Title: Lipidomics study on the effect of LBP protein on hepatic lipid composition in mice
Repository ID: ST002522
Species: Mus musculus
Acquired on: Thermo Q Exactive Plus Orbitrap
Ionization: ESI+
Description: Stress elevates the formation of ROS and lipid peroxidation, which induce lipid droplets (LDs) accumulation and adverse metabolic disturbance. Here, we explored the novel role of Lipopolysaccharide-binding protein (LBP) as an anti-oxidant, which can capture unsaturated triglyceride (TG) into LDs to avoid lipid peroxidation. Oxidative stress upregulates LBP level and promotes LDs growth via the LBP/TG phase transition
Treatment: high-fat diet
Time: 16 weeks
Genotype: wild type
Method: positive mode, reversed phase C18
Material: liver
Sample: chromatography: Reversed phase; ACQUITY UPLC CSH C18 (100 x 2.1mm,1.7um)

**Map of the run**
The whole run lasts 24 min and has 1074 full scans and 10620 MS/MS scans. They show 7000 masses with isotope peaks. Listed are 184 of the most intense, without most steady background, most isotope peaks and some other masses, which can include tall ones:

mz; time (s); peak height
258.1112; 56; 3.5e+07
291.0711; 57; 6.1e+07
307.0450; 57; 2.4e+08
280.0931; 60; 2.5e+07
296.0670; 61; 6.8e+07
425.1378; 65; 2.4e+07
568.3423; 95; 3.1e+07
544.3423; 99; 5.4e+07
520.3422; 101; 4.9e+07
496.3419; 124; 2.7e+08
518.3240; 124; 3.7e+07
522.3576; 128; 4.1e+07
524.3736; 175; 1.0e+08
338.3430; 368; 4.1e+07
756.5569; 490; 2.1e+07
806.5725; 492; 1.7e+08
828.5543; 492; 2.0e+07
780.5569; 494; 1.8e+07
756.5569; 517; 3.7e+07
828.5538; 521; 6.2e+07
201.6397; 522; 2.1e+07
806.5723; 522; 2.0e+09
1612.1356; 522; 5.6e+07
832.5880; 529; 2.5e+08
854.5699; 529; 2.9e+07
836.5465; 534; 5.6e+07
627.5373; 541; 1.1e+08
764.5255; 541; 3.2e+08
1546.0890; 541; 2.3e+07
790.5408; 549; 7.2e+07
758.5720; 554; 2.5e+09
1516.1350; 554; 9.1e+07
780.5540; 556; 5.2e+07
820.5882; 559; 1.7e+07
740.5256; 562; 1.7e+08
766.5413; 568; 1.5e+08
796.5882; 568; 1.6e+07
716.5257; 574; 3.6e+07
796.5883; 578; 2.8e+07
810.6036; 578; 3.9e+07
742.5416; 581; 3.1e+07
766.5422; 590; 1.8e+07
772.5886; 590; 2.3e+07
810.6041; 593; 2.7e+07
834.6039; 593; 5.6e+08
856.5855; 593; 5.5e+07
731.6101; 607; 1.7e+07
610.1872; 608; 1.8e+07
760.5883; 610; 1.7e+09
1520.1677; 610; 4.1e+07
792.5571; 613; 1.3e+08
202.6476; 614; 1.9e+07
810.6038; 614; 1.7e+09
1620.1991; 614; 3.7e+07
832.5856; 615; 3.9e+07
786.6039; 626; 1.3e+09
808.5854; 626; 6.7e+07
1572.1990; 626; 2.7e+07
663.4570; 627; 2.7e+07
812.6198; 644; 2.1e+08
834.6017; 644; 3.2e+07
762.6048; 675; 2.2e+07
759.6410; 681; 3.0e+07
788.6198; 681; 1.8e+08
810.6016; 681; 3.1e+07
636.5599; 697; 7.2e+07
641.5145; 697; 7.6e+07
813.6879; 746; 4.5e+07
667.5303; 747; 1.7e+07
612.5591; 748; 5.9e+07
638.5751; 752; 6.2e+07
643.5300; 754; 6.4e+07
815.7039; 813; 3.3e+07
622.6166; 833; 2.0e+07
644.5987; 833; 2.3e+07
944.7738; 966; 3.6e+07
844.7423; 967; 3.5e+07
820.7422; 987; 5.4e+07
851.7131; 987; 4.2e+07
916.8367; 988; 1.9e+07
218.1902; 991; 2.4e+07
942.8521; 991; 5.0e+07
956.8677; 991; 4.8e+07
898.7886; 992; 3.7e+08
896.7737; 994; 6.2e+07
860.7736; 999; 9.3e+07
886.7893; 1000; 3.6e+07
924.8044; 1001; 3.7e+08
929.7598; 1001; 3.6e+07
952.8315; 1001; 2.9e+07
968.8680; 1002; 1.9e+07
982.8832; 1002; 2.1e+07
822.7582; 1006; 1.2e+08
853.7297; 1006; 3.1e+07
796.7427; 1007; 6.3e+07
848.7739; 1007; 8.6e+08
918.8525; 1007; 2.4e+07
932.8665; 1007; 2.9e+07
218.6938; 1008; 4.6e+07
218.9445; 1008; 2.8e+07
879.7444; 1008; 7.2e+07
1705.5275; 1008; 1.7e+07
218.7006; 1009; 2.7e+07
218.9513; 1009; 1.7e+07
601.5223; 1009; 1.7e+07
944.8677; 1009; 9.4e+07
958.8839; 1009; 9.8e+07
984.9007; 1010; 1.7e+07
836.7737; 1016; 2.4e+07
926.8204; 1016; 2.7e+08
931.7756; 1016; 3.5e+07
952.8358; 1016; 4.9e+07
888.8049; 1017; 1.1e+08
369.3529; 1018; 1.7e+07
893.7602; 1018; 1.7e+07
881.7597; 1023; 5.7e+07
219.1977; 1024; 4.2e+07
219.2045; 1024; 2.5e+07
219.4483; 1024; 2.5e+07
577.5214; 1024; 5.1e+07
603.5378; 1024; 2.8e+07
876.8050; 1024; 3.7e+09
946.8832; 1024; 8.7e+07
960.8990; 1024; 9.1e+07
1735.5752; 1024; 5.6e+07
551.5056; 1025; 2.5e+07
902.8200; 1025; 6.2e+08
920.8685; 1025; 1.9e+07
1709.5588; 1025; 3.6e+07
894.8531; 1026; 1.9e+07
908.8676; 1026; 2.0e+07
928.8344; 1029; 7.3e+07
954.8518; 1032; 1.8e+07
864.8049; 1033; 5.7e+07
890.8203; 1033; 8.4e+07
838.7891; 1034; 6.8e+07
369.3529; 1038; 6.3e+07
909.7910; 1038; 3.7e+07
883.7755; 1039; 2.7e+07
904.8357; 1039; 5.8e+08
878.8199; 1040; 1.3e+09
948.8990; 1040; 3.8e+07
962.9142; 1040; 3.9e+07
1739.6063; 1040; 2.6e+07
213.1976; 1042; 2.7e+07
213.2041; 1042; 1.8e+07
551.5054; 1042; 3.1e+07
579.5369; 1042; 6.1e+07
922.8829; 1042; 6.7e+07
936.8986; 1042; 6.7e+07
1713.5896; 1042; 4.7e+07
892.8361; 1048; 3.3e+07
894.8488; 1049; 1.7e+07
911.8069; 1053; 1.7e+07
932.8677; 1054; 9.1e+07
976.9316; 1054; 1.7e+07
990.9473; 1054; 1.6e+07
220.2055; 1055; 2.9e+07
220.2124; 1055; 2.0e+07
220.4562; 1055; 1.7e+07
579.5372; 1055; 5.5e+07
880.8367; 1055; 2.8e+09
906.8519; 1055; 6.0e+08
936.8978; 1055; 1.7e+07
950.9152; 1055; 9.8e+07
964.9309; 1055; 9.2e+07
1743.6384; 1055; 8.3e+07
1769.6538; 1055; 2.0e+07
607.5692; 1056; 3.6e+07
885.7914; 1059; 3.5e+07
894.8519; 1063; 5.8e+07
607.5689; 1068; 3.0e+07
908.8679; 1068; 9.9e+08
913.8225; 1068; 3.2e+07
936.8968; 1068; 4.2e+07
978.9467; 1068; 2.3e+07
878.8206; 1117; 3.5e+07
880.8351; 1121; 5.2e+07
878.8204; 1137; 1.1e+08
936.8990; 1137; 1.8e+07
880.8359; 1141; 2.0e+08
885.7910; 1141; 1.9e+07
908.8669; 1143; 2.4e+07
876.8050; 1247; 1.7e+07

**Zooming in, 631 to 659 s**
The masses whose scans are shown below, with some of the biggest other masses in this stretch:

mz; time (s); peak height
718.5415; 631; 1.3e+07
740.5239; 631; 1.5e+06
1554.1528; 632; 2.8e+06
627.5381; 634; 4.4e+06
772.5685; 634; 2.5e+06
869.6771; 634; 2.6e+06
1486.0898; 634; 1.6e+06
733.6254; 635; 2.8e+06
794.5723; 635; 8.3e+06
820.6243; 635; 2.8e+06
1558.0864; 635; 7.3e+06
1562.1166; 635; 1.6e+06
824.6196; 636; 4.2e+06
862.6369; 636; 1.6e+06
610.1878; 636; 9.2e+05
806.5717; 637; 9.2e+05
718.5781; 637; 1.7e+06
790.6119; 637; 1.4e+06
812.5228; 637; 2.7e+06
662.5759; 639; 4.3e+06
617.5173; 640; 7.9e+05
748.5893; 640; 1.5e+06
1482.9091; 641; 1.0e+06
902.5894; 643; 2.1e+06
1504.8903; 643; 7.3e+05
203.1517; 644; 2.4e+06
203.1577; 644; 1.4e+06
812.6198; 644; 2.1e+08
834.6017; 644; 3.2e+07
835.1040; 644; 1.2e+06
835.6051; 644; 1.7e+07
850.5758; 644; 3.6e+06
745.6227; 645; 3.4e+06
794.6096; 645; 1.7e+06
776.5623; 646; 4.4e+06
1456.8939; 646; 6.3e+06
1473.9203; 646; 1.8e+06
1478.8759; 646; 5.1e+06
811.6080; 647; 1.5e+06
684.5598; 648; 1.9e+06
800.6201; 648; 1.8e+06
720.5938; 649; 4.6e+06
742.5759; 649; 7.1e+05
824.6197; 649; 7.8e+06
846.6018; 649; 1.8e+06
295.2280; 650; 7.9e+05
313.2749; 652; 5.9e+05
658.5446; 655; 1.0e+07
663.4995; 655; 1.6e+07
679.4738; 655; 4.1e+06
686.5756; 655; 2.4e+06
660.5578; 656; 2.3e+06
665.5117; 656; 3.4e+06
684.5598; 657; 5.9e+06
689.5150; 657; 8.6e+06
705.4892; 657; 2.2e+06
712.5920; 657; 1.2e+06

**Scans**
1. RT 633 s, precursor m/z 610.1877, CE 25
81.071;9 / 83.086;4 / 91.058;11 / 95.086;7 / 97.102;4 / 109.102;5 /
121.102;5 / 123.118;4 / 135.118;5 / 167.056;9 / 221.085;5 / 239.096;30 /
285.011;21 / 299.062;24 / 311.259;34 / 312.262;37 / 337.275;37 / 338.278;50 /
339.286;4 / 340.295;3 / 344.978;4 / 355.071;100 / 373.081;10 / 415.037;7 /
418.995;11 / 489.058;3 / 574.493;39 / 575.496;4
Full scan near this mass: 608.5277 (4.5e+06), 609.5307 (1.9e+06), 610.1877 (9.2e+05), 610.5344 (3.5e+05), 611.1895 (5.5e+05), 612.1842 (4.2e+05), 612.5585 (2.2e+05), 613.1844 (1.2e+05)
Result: Likely siloxane background ion. A better scan would help confirm this.

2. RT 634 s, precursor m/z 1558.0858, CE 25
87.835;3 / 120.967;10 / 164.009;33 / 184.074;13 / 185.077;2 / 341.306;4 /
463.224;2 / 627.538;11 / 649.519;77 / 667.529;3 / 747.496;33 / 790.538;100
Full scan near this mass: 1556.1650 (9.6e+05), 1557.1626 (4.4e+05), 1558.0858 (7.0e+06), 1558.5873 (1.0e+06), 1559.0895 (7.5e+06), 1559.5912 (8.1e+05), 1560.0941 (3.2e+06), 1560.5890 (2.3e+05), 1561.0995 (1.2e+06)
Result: Ion formula probably C86H156N2NaO16P2+. This ion alone may not settle the call. Much of the strong signal is not assigned to this ion.

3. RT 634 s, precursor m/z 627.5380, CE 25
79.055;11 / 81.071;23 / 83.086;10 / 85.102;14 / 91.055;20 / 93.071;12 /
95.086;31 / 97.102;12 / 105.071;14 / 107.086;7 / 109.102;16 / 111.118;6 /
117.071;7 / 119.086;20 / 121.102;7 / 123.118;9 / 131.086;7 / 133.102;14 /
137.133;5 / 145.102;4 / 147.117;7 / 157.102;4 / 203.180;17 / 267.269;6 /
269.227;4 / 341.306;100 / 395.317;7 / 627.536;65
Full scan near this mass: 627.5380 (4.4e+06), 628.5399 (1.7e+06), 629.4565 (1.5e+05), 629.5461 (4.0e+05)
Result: Ion formula C41H71O4+; adduct and structure open.
Annotated peaks:
- 79.055 C6H7+
- 81.071 C6H9+
- 83.086 C6H11+
- 85.102 C6H13+
- 91.055 C7H7+
- 93.071 C7H9+
- 95.086 C7H11+
- 97.102 C7H13+
- 105.071 C8H9+
- 107.086 C8H11+
- 109.102 C8H13+
- 111.118 C8H15+
- 117.071 C9H9+
- 119.086 C9H11+
- 121.102 C9H13+
- 123.118 C9H15+
- 131.086 C10H11+
- 133.102 C10H13+
- 137.133 C10H17+
- 145.102 C11H13+
- 147.117 C11H15+
- 157.102 C12H13+
- 203.180 C15H23+
- 627.536 precursor

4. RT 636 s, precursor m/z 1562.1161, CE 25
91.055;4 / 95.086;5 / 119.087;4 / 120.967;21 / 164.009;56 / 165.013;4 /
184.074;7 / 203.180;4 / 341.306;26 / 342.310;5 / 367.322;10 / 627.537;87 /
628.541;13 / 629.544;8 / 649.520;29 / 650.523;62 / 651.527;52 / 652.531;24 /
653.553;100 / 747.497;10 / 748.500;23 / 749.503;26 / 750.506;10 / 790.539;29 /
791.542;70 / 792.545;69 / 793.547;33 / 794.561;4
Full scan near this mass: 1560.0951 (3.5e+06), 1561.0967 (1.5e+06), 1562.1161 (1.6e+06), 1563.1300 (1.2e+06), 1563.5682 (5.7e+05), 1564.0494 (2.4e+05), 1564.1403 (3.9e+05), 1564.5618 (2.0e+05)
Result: Ion formula probably C86H160N2NaO16P2+. This ion alone may not settle the call. Much of the strong signal is not assigned to this ion.

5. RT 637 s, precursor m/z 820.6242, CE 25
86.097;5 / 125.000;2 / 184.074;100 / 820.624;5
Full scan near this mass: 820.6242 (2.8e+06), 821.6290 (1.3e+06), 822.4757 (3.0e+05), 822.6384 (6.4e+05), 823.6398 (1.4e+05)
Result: Likely formula C48H86NO7P ([M+H]+, ion C48H87NO7P+).
Annotated peaks:
- 86.097 C5H12N+
- 184.074 C5H15NO4P+
- 820.624 precursor

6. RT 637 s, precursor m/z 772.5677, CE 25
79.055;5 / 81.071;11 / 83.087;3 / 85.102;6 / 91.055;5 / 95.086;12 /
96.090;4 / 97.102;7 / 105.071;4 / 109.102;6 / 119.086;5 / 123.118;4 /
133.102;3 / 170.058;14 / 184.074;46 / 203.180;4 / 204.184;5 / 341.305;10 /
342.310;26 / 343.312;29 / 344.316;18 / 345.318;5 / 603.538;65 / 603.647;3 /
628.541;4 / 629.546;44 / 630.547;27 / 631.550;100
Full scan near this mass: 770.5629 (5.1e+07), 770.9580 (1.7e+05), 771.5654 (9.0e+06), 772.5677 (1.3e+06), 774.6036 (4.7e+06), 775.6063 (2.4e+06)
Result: Mass differences fit C2H8NO4P to 631.550. Small ions: 119.086 C9H11+, 109.102 C8H13+, 97.102 C7H13+, 95.086 C7H11+, 85.102 C6H13+, 81.071 C6H9+.

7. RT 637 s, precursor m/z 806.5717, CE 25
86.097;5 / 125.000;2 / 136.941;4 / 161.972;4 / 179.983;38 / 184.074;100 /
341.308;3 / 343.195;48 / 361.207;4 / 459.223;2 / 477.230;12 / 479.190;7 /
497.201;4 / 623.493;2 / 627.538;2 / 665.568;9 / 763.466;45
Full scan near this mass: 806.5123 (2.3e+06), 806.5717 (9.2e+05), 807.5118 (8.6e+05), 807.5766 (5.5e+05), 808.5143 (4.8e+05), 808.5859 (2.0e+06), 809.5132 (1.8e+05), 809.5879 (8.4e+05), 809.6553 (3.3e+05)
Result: Likely formula C46H80NO8P ([M+H]+, ion C46H81NO8P+). The spectrum may be mixed.
Annotated peaks:
- 86.097 C5H12N+
- 184.074 C5H15NO4P+
- 343.195 C24H25NO+•
- 477.230 C25H36NO6P+•
- 665.568 C41H78O4P+

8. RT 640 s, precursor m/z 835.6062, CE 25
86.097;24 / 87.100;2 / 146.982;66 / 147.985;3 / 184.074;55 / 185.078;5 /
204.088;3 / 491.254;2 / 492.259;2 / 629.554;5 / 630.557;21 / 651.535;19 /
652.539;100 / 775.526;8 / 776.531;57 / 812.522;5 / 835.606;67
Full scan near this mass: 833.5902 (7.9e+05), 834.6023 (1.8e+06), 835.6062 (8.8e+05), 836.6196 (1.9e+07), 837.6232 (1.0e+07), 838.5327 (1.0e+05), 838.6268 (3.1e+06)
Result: Probably PC 40:6, C48H84NO8P, as [M+H]+. What was isolated is the M+1 isotope of that ion.

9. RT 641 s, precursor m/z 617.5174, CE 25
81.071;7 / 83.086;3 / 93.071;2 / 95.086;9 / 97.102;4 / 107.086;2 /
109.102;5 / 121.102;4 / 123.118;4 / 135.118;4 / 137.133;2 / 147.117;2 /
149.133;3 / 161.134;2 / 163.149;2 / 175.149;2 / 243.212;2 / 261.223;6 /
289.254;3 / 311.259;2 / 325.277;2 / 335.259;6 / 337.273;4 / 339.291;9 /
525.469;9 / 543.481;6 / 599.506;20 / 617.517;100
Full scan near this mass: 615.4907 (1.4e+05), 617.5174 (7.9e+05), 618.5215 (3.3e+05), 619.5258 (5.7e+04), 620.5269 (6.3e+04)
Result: Ion formula probably C39H69O5+.
Annotated peaks:
- 81.071 C6H9+
- 83.086 C6H11+
- 93.071 C7H9+
- 95.086 C7H11+
- 97.102 C7H13+
- 107.086 C8H11+
- 109.102 C8H13+
- 121.102 C9H13+
- 123.118 C9H15+
- 135.118 C10H15+
- 137.133 C10H17+
- 147.117 C11H15+
- 149.133 C11H17+
- 161.134 C12H17+
- 163.149 C12H19+
- 175.149 C13H19+
- 261.223 C18H29O+
- 289.254 C20H33O+
- 325.277 C20H37O3+
- 543.481 C36H63O3+
- 617.517 precursor

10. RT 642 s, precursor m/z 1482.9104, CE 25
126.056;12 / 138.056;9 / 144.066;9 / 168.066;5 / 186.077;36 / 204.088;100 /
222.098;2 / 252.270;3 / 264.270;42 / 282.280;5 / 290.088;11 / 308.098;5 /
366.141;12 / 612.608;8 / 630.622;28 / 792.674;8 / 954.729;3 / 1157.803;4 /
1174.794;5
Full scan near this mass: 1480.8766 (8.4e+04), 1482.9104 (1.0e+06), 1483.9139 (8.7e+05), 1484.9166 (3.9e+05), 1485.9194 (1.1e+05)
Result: Likely formula C73H131N3O27 ([M+H]+, ion C73H132N3O27+).
Annotated peaks:
- 126.056 C6H8NO2+
- 138.056 C7H8NO2+
- 144.066 C6H10NO3+
- 168.066 C8H10NO3+
- 186.077 C8H12NO4+
- 204.088 C8H14NO5+
- 282.280 C18H36NO+
- 1174.794 C62H112NO19+
Possible structures for C73H131N3O27 [M+H]+ (probability):
- CCCCCCCCC=CCCCCCCCCCCCCCC(=O)NC(COC1OC(CO)C(OC2OC(CO)C(OC3OC(CO)C(O)C(O)C3NC(C)=O)C(OC3(C(=O)O)CC(O)C(NC(=O)CO)C(C(O)C(O)CO)O3)C2O)C(O)C1O)C(O)C=CCCCCCCCCCCCCC, p=0.10
- other, p=0.90

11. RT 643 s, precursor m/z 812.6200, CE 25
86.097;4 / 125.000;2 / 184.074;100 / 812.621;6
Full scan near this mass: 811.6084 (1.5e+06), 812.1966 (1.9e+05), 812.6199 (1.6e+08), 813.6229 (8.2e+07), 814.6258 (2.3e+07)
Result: Lipid PC 38:3 (C46H86NO8P, [M+H]+); chains and positions are not fixed.
Annotated peaks:
- 86.097 C5H12N+
- 184.074 C5H15NO4P+
- 812.621 precursor

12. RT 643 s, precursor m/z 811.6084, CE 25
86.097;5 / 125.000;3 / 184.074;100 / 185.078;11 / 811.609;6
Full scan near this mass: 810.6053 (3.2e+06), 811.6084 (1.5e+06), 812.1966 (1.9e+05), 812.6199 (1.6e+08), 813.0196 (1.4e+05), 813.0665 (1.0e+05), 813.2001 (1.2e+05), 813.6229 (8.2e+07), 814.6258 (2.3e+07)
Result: Lipid PC 38:4 (C46H84NO8P, [M+H]+); chains and positions are not fixed. What was isolated is the M+1 isotope of that ion.

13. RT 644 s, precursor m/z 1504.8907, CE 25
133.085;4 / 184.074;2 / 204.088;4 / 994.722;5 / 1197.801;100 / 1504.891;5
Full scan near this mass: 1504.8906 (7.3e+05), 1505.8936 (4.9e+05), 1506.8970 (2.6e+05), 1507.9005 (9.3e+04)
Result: Elutes with scan 10, and the two masses fit one molecule, C73H131N3O27, as [M+H]+ there and [M+Na]+ here. That would make the ion C73H131N3NaO27+.

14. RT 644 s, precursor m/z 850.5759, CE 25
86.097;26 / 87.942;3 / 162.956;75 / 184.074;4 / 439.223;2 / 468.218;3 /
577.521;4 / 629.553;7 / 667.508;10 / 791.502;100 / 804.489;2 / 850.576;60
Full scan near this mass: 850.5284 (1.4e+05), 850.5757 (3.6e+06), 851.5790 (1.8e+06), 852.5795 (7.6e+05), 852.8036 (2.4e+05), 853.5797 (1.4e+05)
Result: Comes out with scan 11, and together they fit one molecule, C46H86NO8P, as [M+H]+ there and [M+K]+ here. That would make the ion C46H86KNO8P+.
Annotated peaks:
- 86.097 C5H12N+
- 162.956 C2H5KO4P+
- 629.553 C41H73O4+
- 850.576 precursor

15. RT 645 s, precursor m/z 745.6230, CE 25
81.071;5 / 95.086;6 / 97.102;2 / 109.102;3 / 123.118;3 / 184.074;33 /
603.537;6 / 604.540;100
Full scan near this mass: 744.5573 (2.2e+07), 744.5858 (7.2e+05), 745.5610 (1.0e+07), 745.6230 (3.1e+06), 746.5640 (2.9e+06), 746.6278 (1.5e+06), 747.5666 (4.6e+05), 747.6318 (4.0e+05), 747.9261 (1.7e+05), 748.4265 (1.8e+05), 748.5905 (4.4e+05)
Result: Ion formula probably C42H86N2O6P+. The spectrum may be mixed.
Annotated peaks:
- 81.071 C6H9+
- 95.086 C7H11+
- 184.074 C5H15NO4P+

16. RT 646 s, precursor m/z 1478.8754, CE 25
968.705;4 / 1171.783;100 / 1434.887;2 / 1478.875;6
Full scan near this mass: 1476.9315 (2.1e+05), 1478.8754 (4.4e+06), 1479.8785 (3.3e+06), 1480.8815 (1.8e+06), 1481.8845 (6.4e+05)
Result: Likely formula C71H129N3O27 ([M+Na]+, ion C71H129N3NaO27+).
Possible structures for C71H129N3O27 [M+Na]+ (probability):
- CCCCCCCCCCCCCC=CC(O)C(COC1OC(CO)C(OC2OC(CO)C(OC3OC(CO)C(O)C(O)C3NC(C)=O)C(OC3(C(=O)O)CC(O)C(NC(=O)CO)C(C(O)C(O)CO)O3)C2O)C(O)C1O)NC(=O)CCCCCCCCCCCCCCCCCCCCC, p=0.46
- other, p=0.54

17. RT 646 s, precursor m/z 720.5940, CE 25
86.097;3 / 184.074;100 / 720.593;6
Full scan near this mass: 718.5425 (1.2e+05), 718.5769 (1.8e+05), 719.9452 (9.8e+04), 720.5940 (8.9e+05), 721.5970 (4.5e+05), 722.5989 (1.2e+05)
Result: Lipid PC O-32:0 (C40H82NO7P, [M+H]+); chains and positions are not fixed.
Annotated peaks:
- 184.074 C5H15NO4P+
- 720.593 precursor

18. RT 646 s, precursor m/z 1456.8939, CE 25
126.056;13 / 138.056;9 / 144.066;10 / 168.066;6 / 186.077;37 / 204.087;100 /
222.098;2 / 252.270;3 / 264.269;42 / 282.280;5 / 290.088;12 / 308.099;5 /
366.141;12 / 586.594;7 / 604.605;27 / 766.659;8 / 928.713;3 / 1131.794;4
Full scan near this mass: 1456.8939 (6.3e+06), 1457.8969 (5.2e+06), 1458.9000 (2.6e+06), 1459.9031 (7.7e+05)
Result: Elutes with scan 16, and together they fit one molecule, C71H129N3O27, as [M+Na]+ there and [M+H]+ here. The ion is then C71H130N3O27+.
Annotated peaks:
- 126.056 C6H8NO2+
- 138.056 C7H8NO2+
- 144.066 C6H10NO3+
- 168.066 C8H10NO3+
- 186.077 C8H12NO4+
- 204.087 C8H14NO5+
- 366.141 C24H18N2O2+•
Possible structures for C71H129N3O27 [M+H]+ (probability):
- CCCCCCCCCCCCCC=CC(O)C(COC1OC(CO)C(OC2OC(CO)C(OC3OC(CO)C(O)C(O)C3NC(C)=O)C(OC3(C(=O)O)CC(O)C(NC(=O)CO)C(C(O)C(O)CO)O3)C2O)C(O)C1O)NC(=O)CCCCCCCCCCCCCCCCCCCCC, p=0.46
- other, p=0.54

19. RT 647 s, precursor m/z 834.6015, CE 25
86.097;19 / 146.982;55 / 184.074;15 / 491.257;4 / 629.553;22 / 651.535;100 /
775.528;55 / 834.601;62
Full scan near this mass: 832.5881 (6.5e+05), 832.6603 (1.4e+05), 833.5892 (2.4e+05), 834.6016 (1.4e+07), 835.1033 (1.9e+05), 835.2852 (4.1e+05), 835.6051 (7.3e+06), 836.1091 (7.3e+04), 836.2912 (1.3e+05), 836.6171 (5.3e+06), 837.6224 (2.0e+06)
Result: Comes out with scan 11, and together they fit one molecule, C46H86NO8P, as [M+H]+ there and [M+Na]+ here. That would make the ion C46H86NNaO8P+.
Annotated peaks:
- 86.097 C5H12N+
- 146.982 C2H5NaO4P+
- 834.601 precursor

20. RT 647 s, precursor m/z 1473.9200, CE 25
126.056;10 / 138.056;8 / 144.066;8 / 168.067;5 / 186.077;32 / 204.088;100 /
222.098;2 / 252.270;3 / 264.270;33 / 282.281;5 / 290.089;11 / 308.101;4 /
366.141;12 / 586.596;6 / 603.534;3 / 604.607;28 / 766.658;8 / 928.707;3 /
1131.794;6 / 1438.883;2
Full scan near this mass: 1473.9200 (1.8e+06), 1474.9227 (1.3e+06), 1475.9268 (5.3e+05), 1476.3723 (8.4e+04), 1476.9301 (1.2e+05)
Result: Elutes with scan 16, and together they fit one molecule, C71H129N3O27, as [M+Na]+ there and [M+NH4]+ here. That would make the ion C71H133N4O27+.
Annotated peaks:
- 126.056 C6H8NO2+
- 138.056 C7H8NO2+
- 144.066 C6H10NO3+
- 168.067 C8H10NO3+
- 186.077 C8H12NO4+
- 204.088 C8H14NO5+
- 308.101 C11H18NO9+

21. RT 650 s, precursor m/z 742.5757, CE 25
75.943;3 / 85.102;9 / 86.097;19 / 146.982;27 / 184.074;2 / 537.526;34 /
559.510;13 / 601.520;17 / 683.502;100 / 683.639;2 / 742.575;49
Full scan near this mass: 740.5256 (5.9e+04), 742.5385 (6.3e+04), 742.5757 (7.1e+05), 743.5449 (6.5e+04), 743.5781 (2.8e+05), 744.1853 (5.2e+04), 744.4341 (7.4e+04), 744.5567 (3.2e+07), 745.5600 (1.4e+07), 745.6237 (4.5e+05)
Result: Appears at about the same time as scan 17, and together they fit one molecule, C40H82NO7P, as [M+H]+ there and [M+Na]+ here. Without that clue: Small ions: 86.097 C5H12N+, 85.102 C6H13+.

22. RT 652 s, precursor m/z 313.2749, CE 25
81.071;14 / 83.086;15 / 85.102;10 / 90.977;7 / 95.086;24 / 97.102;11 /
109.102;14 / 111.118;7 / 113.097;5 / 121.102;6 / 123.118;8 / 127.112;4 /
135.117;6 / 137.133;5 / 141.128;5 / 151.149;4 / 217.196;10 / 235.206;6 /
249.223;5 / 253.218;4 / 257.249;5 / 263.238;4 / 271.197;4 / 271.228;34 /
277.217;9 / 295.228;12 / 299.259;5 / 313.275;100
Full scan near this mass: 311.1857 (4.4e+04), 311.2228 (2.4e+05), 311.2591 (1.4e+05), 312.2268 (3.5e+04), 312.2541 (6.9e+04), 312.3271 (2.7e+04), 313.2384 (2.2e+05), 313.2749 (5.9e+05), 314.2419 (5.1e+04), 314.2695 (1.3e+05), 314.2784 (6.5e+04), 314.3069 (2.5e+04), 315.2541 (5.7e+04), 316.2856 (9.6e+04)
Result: Ion formula C19H37O3+; adduct and structure open.
Annotated peaks:
- 81.071 C6H9+
- 83.086 C6H11+
- 85.102 C6H13+
- 95.086 C7H11+
- 97.102 C7H13+
- 109.102 C8H13+
- 111.118 C8H15+
- 113.097 C7H13O+
- 121.102 C9H13+
- 123.118 C9H15+
- 127.112 C8H15O+
- 135.117 C10H15+
- 137.133 C10H17+
- 141.128 C9H17O+
- 151.149 C11H19+
- 249.223 C17H29O+
- 253.218 C16H29O2+
- 313.275 precursor

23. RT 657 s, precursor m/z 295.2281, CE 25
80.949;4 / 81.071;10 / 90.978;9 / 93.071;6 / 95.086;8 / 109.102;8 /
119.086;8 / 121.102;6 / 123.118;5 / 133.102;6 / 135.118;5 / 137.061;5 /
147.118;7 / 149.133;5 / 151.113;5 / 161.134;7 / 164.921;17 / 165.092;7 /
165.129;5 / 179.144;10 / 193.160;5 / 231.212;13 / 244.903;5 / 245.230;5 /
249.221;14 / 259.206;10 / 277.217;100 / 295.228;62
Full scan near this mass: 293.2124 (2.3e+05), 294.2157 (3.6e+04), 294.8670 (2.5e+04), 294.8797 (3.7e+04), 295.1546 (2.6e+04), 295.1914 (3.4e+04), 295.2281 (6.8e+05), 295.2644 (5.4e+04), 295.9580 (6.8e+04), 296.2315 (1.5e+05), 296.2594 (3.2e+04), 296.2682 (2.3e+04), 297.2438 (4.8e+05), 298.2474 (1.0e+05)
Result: Ion formula C18H31O3+; adduct and structure open.

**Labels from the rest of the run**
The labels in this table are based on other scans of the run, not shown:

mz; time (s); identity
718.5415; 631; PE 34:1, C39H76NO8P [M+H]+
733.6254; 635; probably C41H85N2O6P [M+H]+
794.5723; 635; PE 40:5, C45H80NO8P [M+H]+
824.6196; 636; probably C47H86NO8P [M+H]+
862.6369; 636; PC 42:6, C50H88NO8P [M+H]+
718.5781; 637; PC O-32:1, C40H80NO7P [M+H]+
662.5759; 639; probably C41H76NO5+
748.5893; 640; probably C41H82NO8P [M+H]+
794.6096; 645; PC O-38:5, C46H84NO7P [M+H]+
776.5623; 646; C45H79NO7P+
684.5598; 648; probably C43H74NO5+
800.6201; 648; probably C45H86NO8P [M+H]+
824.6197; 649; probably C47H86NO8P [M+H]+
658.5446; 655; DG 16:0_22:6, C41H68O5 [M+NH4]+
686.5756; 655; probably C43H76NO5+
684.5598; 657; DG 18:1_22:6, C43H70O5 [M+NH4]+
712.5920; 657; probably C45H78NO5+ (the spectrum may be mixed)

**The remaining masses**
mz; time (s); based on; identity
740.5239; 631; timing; probably [M+Na]+ of the molecule that gives 718.5415 (PE 34:1)
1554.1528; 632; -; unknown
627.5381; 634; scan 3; C41H71O4+
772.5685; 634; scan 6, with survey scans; probably an isotope peak of 768.5570
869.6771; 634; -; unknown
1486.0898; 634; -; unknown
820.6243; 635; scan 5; probably C48H86NO7P [M+H]+
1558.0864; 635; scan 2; tentatively C86H156N2NaO16P2+ (the spectrum may be mixed)
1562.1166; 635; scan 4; tentatively C86H160N2NaO16P2+ (the spectrum may be mixed)
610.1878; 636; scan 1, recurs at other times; probably a siloxane background ion (perhaps background, or a peak's tail)
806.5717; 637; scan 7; probably C46H80NO8P [M+H]+ (the spectrum may be mixed)
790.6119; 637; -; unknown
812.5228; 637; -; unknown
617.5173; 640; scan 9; tentatively C39H69O5+
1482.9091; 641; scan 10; probably C73H131N3O27 [M+H]+
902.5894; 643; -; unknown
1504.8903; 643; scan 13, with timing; probably [M+Na]+ of the molecule that gives 1482.9091 (C73H131N3O27)
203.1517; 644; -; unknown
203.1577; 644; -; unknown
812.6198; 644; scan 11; PC 38:3, C46H86NO8P [M+H]+
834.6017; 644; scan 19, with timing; probably [M+Na]+ of the molecule that gives 812.6198 (PC 38:3)
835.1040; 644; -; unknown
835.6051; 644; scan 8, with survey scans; probably an isotope peak of 834.6017
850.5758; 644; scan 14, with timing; probably [M+K]+ of the molecule that gives 812.6198 (PC 38:3)
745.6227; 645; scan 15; tentatively C42H86N2O6P+ (the spectrum may be mixed)
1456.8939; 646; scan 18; probably C71H129N3O27 [M+H]+
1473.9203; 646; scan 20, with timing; probably [M+NH4]+ of the molecule that gives 1456.8939 (C71H129N3O27)
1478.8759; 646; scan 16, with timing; probably [M+Na]+ of the molecule that gives 1456.8939 (C71H129N3O27)
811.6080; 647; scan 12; perhaps an isotope peak of C46H85NO8P+
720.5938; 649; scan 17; PC O-32:0, C40H82NO7P [M+H]+
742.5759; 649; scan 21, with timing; probably [M+Na]+ of the molecule that gives 720.5938 (PC O-32:0)
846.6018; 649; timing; probably [M+Na]+ of the molecule that gives 824.6197 (C47H86NO8P)
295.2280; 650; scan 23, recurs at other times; probably C18H31O3+ (perhaps background, or a peak's tail)
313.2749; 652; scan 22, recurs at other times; C19H37O3+ (perhaps background, or a peak's tail)
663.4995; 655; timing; probably [M+Na]+ of the molecule that gives 658.5446 (DG 16:0_22:6)
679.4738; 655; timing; probably [M+K]+ of the molecule that gives 658.5446 (DG 16:0_22:6)
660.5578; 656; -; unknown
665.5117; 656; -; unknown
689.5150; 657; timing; probably [M+Na]+ of the molecule that gives 684.5598 (DG 18:1_22:6)
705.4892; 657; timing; probably [M+K]+ of the molecule that gives 684.5598 (DG 18:1_22:6)

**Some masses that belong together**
- At 631 s, 2 masses probably come from one molecule, PE 34:1 (C39H76NO8P): 718.5415 [M+H]+ and 740.5239 [M+Na]+.
- At 641 s, 2 masses probably come from one molecule, C73H131N3O27: 1482.9091 [M+H]+ and 1504.8903 [M+Na]+.
- At 644 s, 3 masses probably come from one molecule, PC 38:3 (C46H86NO8P): 812.6198 [M+H]+, 834.6017 [M+Na]+ and 850.5758 [M+K]+.
- At 646 s, 3 masses probably come from one molecule, C71H129N3O27: 1456.8939 [M+H]+, 1478.8759 [M+Na]+ and 1473.9203 [M+NH4]+.
- At 649 s, 2 masses probably come from one molecule, PC O-32:0 (C40H82NO7P): 720.5938 [M+H]+ and 742.5759 [M+Na]+.
- At 649 s, 2 masses probably come from one molecule, C47H86NO8P: 824.6197 [M+H]+ and 846.6018 [M+Na]+.
- At 655 s, 3 masses probably come from one molecule, DG 16:0_22:6 (C41H68O5): 658.5446 [M+NH4]+, 663.4995 [M+Na]+ and 679.4738 [M+K]+.
- At 657 s, 3 masses probably come from one molecule, DG 18:1_22:6 (C43H70O5): 684.5598 [M+NH4]+, 689.5150 [M+Na]+ and 705.4892 [M+K]+.